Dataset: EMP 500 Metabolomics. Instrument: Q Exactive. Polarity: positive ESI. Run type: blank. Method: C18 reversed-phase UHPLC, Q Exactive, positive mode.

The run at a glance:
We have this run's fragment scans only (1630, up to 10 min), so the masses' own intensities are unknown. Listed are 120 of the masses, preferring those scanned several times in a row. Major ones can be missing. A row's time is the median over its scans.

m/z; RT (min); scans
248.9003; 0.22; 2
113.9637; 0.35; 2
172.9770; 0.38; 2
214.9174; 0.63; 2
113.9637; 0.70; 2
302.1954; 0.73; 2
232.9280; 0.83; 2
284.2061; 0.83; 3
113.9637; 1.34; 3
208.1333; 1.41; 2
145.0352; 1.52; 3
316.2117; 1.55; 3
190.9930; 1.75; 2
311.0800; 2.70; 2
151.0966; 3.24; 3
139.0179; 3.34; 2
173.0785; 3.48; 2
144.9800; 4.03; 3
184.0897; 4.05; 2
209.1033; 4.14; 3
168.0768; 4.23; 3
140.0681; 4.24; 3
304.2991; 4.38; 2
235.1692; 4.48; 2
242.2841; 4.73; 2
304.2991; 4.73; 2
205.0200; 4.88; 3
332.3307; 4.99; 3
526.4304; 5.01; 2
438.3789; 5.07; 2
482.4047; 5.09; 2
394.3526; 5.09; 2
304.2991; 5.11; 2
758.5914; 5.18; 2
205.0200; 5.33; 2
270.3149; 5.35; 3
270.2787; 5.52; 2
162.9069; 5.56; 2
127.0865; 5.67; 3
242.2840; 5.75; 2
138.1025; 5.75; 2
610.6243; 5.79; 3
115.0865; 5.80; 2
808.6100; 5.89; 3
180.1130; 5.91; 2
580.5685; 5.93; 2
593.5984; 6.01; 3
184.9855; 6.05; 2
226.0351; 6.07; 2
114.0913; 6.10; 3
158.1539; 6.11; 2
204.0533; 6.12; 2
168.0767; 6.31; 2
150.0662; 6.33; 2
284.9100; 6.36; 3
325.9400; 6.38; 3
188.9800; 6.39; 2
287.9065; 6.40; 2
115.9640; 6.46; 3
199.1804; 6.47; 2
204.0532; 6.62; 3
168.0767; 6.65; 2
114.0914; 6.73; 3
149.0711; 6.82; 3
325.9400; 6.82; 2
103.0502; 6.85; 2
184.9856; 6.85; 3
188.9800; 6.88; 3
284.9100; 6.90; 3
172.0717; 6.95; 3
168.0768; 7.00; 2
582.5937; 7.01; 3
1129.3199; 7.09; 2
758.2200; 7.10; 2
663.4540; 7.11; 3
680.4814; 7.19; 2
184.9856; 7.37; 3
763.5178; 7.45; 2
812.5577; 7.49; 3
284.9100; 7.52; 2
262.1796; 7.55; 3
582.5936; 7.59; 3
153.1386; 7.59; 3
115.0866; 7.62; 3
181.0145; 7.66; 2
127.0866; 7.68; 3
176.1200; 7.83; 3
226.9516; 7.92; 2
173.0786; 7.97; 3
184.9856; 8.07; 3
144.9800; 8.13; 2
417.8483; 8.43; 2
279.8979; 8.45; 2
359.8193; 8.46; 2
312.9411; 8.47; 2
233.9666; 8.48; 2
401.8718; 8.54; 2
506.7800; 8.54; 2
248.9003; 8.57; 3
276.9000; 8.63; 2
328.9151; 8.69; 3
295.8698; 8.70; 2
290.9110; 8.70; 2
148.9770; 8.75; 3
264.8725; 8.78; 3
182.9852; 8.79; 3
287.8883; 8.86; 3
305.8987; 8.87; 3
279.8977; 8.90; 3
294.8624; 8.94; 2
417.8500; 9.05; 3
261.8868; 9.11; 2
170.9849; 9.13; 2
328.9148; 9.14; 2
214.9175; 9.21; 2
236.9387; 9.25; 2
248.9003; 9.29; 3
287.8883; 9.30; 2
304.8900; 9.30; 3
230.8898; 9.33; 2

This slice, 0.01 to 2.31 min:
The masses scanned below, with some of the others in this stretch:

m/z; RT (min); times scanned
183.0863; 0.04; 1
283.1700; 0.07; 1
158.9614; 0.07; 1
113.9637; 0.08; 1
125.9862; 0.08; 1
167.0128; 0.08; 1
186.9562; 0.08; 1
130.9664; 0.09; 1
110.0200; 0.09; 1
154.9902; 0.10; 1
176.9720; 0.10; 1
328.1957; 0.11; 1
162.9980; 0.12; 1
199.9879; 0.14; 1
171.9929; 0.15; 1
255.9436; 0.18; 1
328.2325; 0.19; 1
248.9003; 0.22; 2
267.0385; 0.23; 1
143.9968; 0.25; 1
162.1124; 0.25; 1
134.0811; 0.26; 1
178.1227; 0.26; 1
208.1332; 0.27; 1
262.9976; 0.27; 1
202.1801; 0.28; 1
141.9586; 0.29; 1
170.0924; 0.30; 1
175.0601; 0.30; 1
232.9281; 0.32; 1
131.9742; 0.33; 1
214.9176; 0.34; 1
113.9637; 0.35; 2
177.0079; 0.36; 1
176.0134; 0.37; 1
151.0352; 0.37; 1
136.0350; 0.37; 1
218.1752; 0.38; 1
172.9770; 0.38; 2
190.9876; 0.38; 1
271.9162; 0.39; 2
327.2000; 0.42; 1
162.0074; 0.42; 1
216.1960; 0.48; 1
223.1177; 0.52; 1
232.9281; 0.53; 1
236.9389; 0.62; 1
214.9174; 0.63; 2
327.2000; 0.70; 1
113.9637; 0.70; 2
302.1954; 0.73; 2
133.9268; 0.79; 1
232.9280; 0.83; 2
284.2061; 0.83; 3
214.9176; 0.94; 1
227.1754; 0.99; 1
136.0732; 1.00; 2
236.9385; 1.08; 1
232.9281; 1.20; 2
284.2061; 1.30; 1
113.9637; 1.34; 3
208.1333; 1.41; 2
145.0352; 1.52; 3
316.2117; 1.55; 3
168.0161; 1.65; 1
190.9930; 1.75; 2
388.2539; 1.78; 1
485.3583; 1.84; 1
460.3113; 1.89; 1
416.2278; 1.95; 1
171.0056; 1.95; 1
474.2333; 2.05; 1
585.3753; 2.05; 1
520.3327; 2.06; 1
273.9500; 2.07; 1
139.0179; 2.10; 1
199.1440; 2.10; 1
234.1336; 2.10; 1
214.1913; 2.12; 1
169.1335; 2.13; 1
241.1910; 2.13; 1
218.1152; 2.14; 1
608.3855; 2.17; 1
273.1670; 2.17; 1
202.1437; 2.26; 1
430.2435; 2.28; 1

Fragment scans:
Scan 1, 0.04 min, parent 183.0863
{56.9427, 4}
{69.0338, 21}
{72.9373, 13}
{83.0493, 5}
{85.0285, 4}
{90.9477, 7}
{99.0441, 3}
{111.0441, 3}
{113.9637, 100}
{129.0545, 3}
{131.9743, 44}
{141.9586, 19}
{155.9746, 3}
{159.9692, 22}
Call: Composition C6H15O6+; not identified further. Much of the strong signal is not assigned to this ion.

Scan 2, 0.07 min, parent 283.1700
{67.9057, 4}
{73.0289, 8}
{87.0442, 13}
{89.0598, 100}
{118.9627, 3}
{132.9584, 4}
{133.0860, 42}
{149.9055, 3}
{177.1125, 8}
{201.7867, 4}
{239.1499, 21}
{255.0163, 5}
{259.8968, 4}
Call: Low-mass fragments fit 133.0860 C6H13O3+, 89.0598 C4H9O2+, 87.0442 C4H7O2+, 73.0289 C3H5O2+. Formula: undetermined. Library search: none.

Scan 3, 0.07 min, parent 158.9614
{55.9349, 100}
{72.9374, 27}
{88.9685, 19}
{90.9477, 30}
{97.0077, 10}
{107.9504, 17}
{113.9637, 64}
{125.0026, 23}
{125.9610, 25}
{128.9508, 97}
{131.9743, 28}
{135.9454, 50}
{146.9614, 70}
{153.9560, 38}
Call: Reads as salt cluster ion. Estimated probability 0.80.

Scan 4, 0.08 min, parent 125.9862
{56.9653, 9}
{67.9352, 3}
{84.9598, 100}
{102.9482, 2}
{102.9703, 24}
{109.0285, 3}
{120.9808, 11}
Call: Probably not a sample metabolite as such: calcium adduct ion, CaC3H4NO2+. Estimated probability 0.65.

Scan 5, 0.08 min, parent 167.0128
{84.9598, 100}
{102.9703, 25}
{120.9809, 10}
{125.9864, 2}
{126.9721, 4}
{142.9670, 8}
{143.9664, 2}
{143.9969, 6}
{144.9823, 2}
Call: Probably not a sample metabolite as such: calcium adduct ion, CaC5H7N2O2+. Estimated probability 0.86.

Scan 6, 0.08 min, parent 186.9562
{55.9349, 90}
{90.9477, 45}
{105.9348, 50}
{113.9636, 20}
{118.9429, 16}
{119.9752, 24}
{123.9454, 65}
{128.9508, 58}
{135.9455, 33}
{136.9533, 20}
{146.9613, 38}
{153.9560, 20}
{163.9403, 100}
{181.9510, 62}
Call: Reads as inorganic or metal-containing ion. Estimated probability 0.80.

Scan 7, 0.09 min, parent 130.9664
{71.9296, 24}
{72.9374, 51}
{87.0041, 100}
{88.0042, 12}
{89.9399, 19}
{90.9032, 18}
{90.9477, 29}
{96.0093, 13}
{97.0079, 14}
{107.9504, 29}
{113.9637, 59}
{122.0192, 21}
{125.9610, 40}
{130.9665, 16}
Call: Probably not a sample metabolite as such: iron adduct ion, FeC2H5NO2+. Estimated probability 0.97.

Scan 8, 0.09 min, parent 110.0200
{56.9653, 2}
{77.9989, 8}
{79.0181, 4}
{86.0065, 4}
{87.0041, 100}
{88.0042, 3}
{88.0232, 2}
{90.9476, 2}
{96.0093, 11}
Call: Reads as inorganic or metal-containing ion. A better scan would help confirm this. Estimated probability 0.90.

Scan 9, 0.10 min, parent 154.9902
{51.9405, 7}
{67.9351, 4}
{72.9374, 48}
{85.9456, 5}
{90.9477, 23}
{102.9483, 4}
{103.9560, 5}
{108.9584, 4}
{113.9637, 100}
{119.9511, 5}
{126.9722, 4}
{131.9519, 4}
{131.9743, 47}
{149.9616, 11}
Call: Reads as inorganic or metal-containing ion. Estimated probability 0.80.

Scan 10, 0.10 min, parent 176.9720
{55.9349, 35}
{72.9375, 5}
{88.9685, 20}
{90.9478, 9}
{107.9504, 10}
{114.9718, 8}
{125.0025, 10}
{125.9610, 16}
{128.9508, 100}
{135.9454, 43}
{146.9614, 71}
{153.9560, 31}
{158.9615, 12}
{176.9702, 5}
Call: Reads as inorganic or metal-containing ion. Estimated probability 0.80.

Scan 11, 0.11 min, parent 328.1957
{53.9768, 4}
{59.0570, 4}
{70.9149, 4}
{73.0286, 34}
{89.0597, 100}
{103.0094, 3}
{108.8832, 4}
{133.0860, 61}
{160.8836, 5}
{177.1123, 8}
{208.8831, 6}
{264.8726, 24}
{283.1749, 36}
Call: [M+NH4]+ of C13H26O8, probably O=COCCOCCOCCOCCOCCOCCO. Estimated probability 0.73. Class: Carboxylic acids and derivatives.
Peaks:
283.1749: C12H27O7+
177.1123: C8H17O4+
133.0860: C6H13O3+
89.0597: C4H9O2+
73.0286: C3H5O2+
Possible structures for C13H26O8 [M+NH4]+ (probability):
O=COCCOCCOCCOCCOCCOCCO, p=73%
not listed, p=27%

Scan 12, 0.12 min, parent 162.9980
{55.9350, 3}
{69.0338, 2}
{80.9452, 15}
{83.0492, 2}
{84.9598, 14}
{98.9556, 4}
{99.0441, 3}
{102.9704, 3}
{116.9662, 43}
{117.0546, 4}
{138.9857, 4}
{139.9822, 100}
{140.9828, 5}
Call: Reads as inorganic or metal-containing ion. Estimated probability 0.80.

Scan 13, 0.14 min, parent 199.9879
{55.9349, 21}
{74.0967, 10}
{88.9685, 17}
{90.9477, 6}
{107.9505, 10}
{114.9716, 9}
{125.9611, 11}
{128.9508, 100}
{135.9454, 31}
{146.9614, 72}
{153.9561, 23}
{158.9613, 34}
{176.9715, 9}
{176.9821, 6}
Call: Reads as inorganic or metal-containing ion. Estimated probability 0.80.

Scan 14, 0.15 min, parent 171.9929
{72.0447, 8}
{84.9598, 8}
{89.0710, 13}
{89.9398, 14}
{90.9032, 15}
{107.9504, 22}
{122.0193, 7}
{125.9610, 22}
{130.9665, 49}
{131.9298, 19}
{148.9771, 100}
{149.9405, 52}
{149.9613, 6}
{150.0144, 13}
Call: Reads as inorganic or metal-containing ion. Estimated probability 0.80.

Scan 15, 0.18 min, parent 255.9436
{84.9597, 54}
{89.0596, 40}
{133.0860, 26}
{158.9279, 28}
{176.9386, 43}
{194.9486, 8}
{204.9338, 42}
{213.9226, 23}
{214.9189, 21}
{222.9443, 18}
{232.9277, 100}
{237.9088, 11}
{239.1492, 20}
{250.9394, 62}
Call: Reads as inorganic or metal-containing ion. Estimated probability 0.80.

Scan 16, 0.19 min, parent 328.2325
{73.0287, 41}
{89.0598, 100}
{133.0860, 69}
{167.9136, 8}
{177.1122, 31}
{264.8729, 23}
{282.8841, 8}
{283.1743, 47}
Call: Tentatively CCOCCOCCOCCOCCOCCOCCO (C14H30O7, [M+NH4]+). Estimated probability 0.60. Class: Organooxygen compounds.
Peaks:
177.1122: C8H17O4+
133.0860: C6H13O3+
89.0598: C4H9O2+
73.0287: C3H5O2+
Possible structures for C14H30O7 [M+NH4]+ (probability):
CCOCCOCCOCCOCCOCCOCCO, p=60%
not listed, p=40%

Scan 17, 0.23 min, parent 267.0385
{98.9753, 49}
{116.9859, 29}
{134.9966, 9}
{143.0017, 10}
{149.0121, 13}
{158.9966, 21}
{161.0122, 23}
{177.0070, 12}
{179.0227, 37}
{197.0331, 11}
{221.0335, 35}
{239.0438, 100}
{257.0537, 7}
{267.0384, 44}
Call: Reads as metal adduct ion. Estimated probability 0.75.

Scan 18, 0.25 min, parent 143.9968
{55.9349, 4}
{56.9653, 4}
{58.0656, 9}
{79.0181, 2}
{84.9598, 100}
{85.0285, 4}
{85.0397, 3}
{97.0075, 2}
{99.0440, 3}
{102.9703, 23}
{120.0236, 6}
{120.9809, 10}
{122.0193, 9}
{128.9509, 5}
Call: Reads as inorganic or metal-containing ion. Estimated probability 0.80.

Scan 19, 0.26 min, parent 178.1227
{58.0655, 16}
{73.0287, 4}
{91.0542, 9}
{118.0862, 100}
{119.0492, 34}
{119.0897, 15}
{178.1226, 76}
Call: Composition C11H16NO+; not identified further.

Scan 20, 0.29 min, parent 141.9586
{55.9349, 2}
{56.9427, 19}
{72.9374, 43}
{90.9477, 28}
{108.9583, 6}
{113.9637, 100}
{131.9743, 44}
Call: Reads as inorganic or metal-containing ion. Estimated probability 0.80.

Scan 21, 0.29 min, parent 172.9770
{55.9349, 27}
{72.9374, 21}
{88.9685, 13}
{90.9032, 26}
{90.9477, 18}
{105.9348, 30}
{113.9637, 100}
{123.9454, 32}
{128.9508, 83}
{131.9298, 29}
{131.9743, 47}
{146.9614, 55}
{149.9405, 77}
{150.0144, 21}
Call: Reads as inorganic or metal-containing ion. Estimated probability 0.80.

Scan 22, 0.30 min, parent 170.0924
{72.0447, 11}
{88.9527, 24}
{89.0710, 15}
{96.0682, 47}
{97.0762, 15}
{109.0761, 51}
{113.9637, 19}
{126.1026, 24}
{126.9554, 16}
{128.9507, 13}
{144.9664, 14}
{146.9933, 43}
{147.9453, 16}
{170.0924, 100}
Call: Tentatively 3-methylhistidine, Cn1cncc1CC(N)C(=O)O (C7H11N3O2, [M+H]+).

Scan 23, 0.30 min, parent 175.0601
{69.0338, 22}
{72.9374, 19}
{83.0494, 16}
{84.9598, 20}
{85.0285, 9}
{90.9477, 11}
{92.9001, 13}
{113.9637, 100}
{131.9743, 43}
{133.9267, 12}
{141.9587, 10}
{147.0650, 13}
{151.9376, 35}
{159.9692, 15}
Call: Tentative composition C7H11O5+. Much of the strong signal is not assigned to this ion.

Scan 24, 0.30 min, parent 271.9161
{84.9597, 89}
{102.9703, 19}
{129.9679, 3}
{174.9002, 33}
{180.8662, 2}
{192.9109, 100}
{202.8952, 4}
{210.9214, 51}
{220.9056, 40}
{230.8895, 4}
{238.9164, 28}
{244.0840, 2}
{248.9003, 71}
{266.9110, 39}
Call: Reads as inorganic or metal-containing ion. Estimated probability 0.80.

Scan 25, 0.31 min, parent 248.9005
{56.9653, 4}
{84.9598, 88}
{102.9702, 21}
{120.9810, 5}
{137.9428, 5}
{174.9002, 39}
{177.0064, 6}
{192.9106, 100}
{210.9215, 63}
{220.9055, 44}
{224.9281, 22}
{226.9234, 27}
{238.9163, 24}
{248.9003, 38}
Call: Reads as inorganic or metal-containing ion. Estimated probability 0.80.

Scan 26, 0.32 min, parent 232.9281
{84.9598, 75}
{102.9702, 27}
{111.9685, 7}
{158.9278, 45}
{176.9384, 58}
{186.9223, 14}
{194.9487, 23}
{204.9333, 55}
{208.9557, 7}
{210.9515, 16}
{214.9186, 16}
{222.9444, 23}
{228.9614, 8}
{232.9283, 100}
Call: Reads as inorganic or metal-containing ion. Estimated probability 0.80.

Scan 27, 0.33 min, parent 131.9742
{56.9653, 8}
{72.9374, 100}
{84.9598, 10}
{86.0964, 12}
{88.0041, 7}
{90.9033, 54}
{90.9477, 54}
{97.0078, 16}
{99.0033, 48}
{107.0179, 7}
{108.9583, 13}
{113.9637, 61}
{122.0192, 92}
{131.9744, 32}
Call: Reads as inorganic or metal-containing ion. Estimated probability 0.80.

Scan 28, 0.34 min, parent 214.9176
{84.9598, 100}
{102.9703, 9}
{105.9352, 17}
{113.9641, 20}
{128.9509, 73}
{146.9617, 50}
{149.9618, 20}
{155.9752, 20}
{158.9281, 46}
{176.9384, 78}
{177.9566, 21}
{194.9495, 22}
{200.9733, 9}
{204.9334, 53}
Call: Reads as inorganic or metal-containing ion. Estimated probability 0.80.

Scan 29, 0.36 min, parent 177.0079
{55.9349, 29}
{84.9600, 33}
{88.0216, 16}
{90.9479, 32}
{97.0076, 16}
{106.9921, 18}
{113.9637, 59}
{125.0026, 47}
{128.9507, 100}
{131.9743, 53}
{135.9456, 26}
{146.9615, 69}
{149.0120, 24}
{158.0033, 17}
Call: Reads as inorganic or metal-containing ion. Estimated probability 0.80.

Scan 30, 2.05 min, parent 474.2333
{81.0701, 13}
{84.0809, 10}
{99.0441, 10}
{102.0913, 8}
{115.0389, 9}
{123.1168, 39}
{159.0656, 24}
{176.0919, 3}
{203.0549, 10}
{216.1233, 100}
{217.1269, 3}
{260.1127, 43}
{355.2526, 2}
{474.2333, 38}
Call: Tentative composition C22H36NO10+. Estimated probability 0.70.
Peaks:
474.2333: precursor
260.1127: C11H18NO6+
216.1233: C10H18NO4+
203.0549: C8H11O6+
159.0656: C7H11O4+
123.1168: C9H15+
115.0389: C5H7O3+
102.0913: C5H12NO+
99.0441: C5H7O2+
84.0809: C5H10N+
81.0701: C6H9+

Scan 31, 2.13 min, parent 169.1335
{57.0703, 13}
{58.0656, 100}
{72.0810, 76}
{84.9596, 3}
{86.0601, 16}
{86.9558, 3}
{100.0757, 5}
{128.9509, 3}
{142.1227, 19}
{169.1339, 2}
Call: Composition C9H17N2O+; not identified further. Estimated probability 1.00.
Peaks:
169.1339: precursor
142.1227: C8H16NO+
100.0757: C5H10NO+
86.0601: C4H8NO+
72.0810: C4H10N+
58.0656: C3H8N+
57.0703: C4H9+

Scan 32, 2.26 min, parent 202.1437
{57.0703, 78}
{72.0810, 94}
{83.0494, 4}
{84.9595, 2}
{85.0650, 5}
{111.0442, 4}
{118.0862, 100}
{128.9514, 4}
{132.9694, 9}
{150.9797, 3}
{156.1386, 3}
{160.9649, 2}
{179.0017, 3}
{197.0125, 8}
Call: Level 3: related to the [M+H]+ ion of a known compound, CCCCC(=O)NC(CC(C)C)C(=O)O, with -CH2 (-14.0157 Da). Likely C10H19NO3, observed as [M+H]+. Most simply one CH2 fewer (demethylated form or lower homolog), position undetermined. Treat the relationship as a lead only.
Peaks:
156.1386: C9H18NO+
118.0862: C5H12NO2+
111.0442: C6H7O2+
85.0650: C5H9O+
83.0494: C5H7O+
72.0810: C4H10N+
57.0703: C4H9+

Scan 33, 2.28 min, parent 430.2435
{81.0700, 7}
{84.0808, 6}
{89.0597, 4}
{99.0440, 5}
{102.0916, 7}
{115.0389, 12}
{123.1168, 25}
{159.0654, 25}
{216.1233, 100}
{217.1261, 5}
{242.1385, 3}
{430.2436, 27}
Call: Composition C21H36NO8+; not identified further. Estimated probability 0.99. Class: Carboxylic acids and derivatives.
Peaks:
430.2436: precursor
216.1233: C10H18NO4+
159.0654: C7H11O4+
123.1168: C9H15+
115.0389: C5H7O3+
102.0916: C5H12NO+
99.0440: C5H7O2+
84.0808: C5H10N+
81.0700: C6H9+

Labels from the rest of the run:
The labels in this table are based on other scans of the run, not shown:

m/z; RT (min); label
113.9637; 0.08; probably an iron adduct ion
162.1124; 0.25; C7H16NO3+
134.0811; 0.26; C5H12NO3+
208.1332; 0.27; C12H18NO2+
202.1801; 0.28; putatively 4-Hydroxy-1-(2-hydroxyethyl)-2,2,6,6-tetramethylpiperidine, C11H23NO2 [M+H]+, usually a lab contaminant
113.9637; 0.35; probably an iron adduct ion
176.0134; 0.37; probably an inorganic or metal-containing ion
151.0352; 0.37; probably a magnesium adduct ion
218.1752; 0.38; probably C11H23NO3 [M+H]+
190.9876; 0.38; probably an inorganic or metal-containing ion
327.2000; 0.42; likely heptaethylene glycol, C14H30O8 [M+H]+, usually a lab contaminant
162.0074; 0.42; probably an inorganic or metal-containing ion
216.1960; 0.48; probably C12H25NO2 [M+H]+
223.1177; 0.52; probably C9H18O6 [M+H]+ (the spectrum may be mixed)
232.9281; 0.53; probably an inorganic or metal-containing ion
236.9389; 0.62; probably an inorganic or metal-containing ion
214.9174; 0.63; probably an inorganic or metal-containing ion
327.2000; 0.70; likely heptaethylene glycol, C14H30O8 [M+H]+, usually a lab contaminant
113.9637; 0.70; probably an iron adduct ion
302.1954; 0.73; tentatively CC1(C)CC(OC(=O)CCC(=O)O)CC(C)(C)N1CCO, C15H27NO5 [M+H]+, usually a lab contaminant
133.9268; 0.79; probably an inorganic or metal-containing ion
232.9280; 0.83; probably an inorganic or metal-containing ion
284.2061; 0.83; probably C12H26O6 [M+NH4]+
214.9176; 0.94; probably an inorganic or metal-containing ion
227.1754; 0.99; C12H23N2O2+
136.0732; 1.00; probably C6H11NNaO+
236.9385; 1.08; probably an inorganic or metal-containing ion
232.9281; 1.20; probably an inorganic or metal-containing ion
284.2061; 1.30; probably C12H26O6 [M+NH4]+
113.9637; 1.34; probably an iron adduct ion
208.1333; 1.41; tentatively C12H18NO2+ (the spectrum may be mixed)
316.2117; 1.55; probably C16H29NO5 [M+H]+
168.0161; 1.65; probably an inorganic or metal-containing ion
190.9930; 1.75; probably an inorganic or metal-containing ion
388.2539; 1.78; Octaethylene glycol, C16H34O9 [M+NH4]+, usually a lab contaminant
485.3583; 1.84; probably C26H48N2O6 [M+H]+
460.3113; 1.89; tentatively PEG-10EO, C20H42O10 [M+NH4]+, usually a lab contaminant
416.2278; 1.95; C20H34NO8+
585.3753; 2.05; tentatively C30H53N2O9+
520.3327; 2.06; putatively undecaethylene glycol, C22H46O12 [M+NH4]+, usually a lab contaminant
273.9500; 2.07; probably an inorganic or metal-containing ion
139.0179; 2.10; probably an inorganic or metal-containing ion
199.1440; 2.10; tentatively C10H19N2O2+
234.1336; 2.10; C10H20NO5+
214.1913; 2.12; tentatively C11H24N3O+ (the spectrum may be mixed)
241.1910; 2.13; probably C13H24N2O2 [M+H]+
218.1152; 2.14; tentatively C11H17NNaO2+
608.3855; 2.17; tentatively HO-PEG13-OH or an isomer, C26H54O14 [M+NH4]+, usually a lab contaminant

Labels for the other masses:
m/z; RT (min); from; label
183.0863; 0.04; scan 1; probably C6H15O6+ (the spectrum may be mixed)
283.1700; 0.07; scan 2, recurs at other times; unknown (perhaps background, or a peak's tail)
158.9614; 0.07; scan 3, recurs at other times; probably a salt cluster ion (perhaps background, or a peak's tail)
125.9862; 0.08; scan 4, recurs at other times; probably a calcium adduct ion (perhaps background, or a peak's tail)
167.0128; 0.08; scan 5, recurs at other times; probably a calcium adduct ion (perhaps background, or a peak's tail)
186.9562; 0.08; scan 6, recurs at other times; probably an inorganic or metal-containing ion (perhaps background, or a peak's tail)
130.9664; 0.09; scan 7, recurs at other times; probably an iron adduct ion (perhaps background, or a peak's tail)
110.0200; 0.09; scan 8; probably an inorganic or metal-containing ion
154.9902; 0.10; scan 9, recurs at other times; probably an inorganic or metal-containing ion (perhaps background, or a peak's tail)
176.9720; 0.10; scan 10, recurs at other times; probably an inorganic or metal-containing ion (perhaps background, or a peak's tail)
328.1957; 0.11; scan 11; likely O=COCCOCCOCCOCCOCCOCCO, C13H26O8 [M+NH4]+, usually a lab contaminant
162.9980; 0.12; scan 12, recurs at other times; probably an inorganic or metal-containing ion (perhaps background, or a peak's tail)
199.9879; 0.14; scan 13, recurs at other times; probably an inorganic or metal-containing ion (perhaps background, or a peak's tail)
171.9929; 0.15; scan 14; probably an inorganic or metal-containing ion
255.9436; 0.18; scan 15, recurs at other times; probably an inorganic or metal-containing ion (perhaps background, or a peak's tail)
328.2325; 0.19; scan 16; tentatively CCOCCOCCOCCOCCOCCOCCO, C14H30O7 [M+NH4]+, usually a lab contaminant
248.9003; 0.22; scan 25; probably an inorganic or metal-containing ion
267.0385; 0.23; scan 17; probably a metal adduct ion
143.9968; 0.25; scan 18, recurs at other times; probably an inorganic or metal-containing ion (perhaps background, or a peak's tail)
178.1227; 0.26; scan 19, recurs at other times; probably C11H16NO+ (perhaps background, or a peak's tail)
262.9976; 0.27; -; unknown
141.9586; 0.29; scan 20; probably an inorganic or metal-containing ion
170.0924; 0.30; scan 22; tentatively 3-methylhistidine, C7H11N3O2 [M+H]+
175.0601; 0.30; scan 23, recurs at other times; tentatively C7H11O5+ (the spectrum may be mixed) (perhaps background, or a peak's tail)
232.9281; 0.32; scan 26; probably an inorganic or metal-containing ion
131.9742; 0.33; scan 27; probably an inorganic or metal-containing ion
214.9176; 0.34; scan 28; probably an inorganic or metal-containing ion
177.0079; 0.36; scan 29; probably an inorganic or metal-containing ion
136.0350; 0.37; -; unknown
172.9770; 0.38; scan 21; probably an inorganic or metal-containing ion
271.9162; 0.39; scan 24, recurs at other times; probably an inorganic or metal-containing ion (perhaps background, or a peak's tail)
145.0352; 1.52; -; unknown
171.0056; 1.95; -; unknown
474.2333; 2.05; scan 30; tentatively C22H36NO10+
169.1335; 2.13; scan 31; C9H17N2O+
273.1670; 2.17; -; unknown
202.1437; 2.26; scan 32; probably C10H19NO3 [M+H]+
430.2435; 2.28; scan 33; C21H36NO8+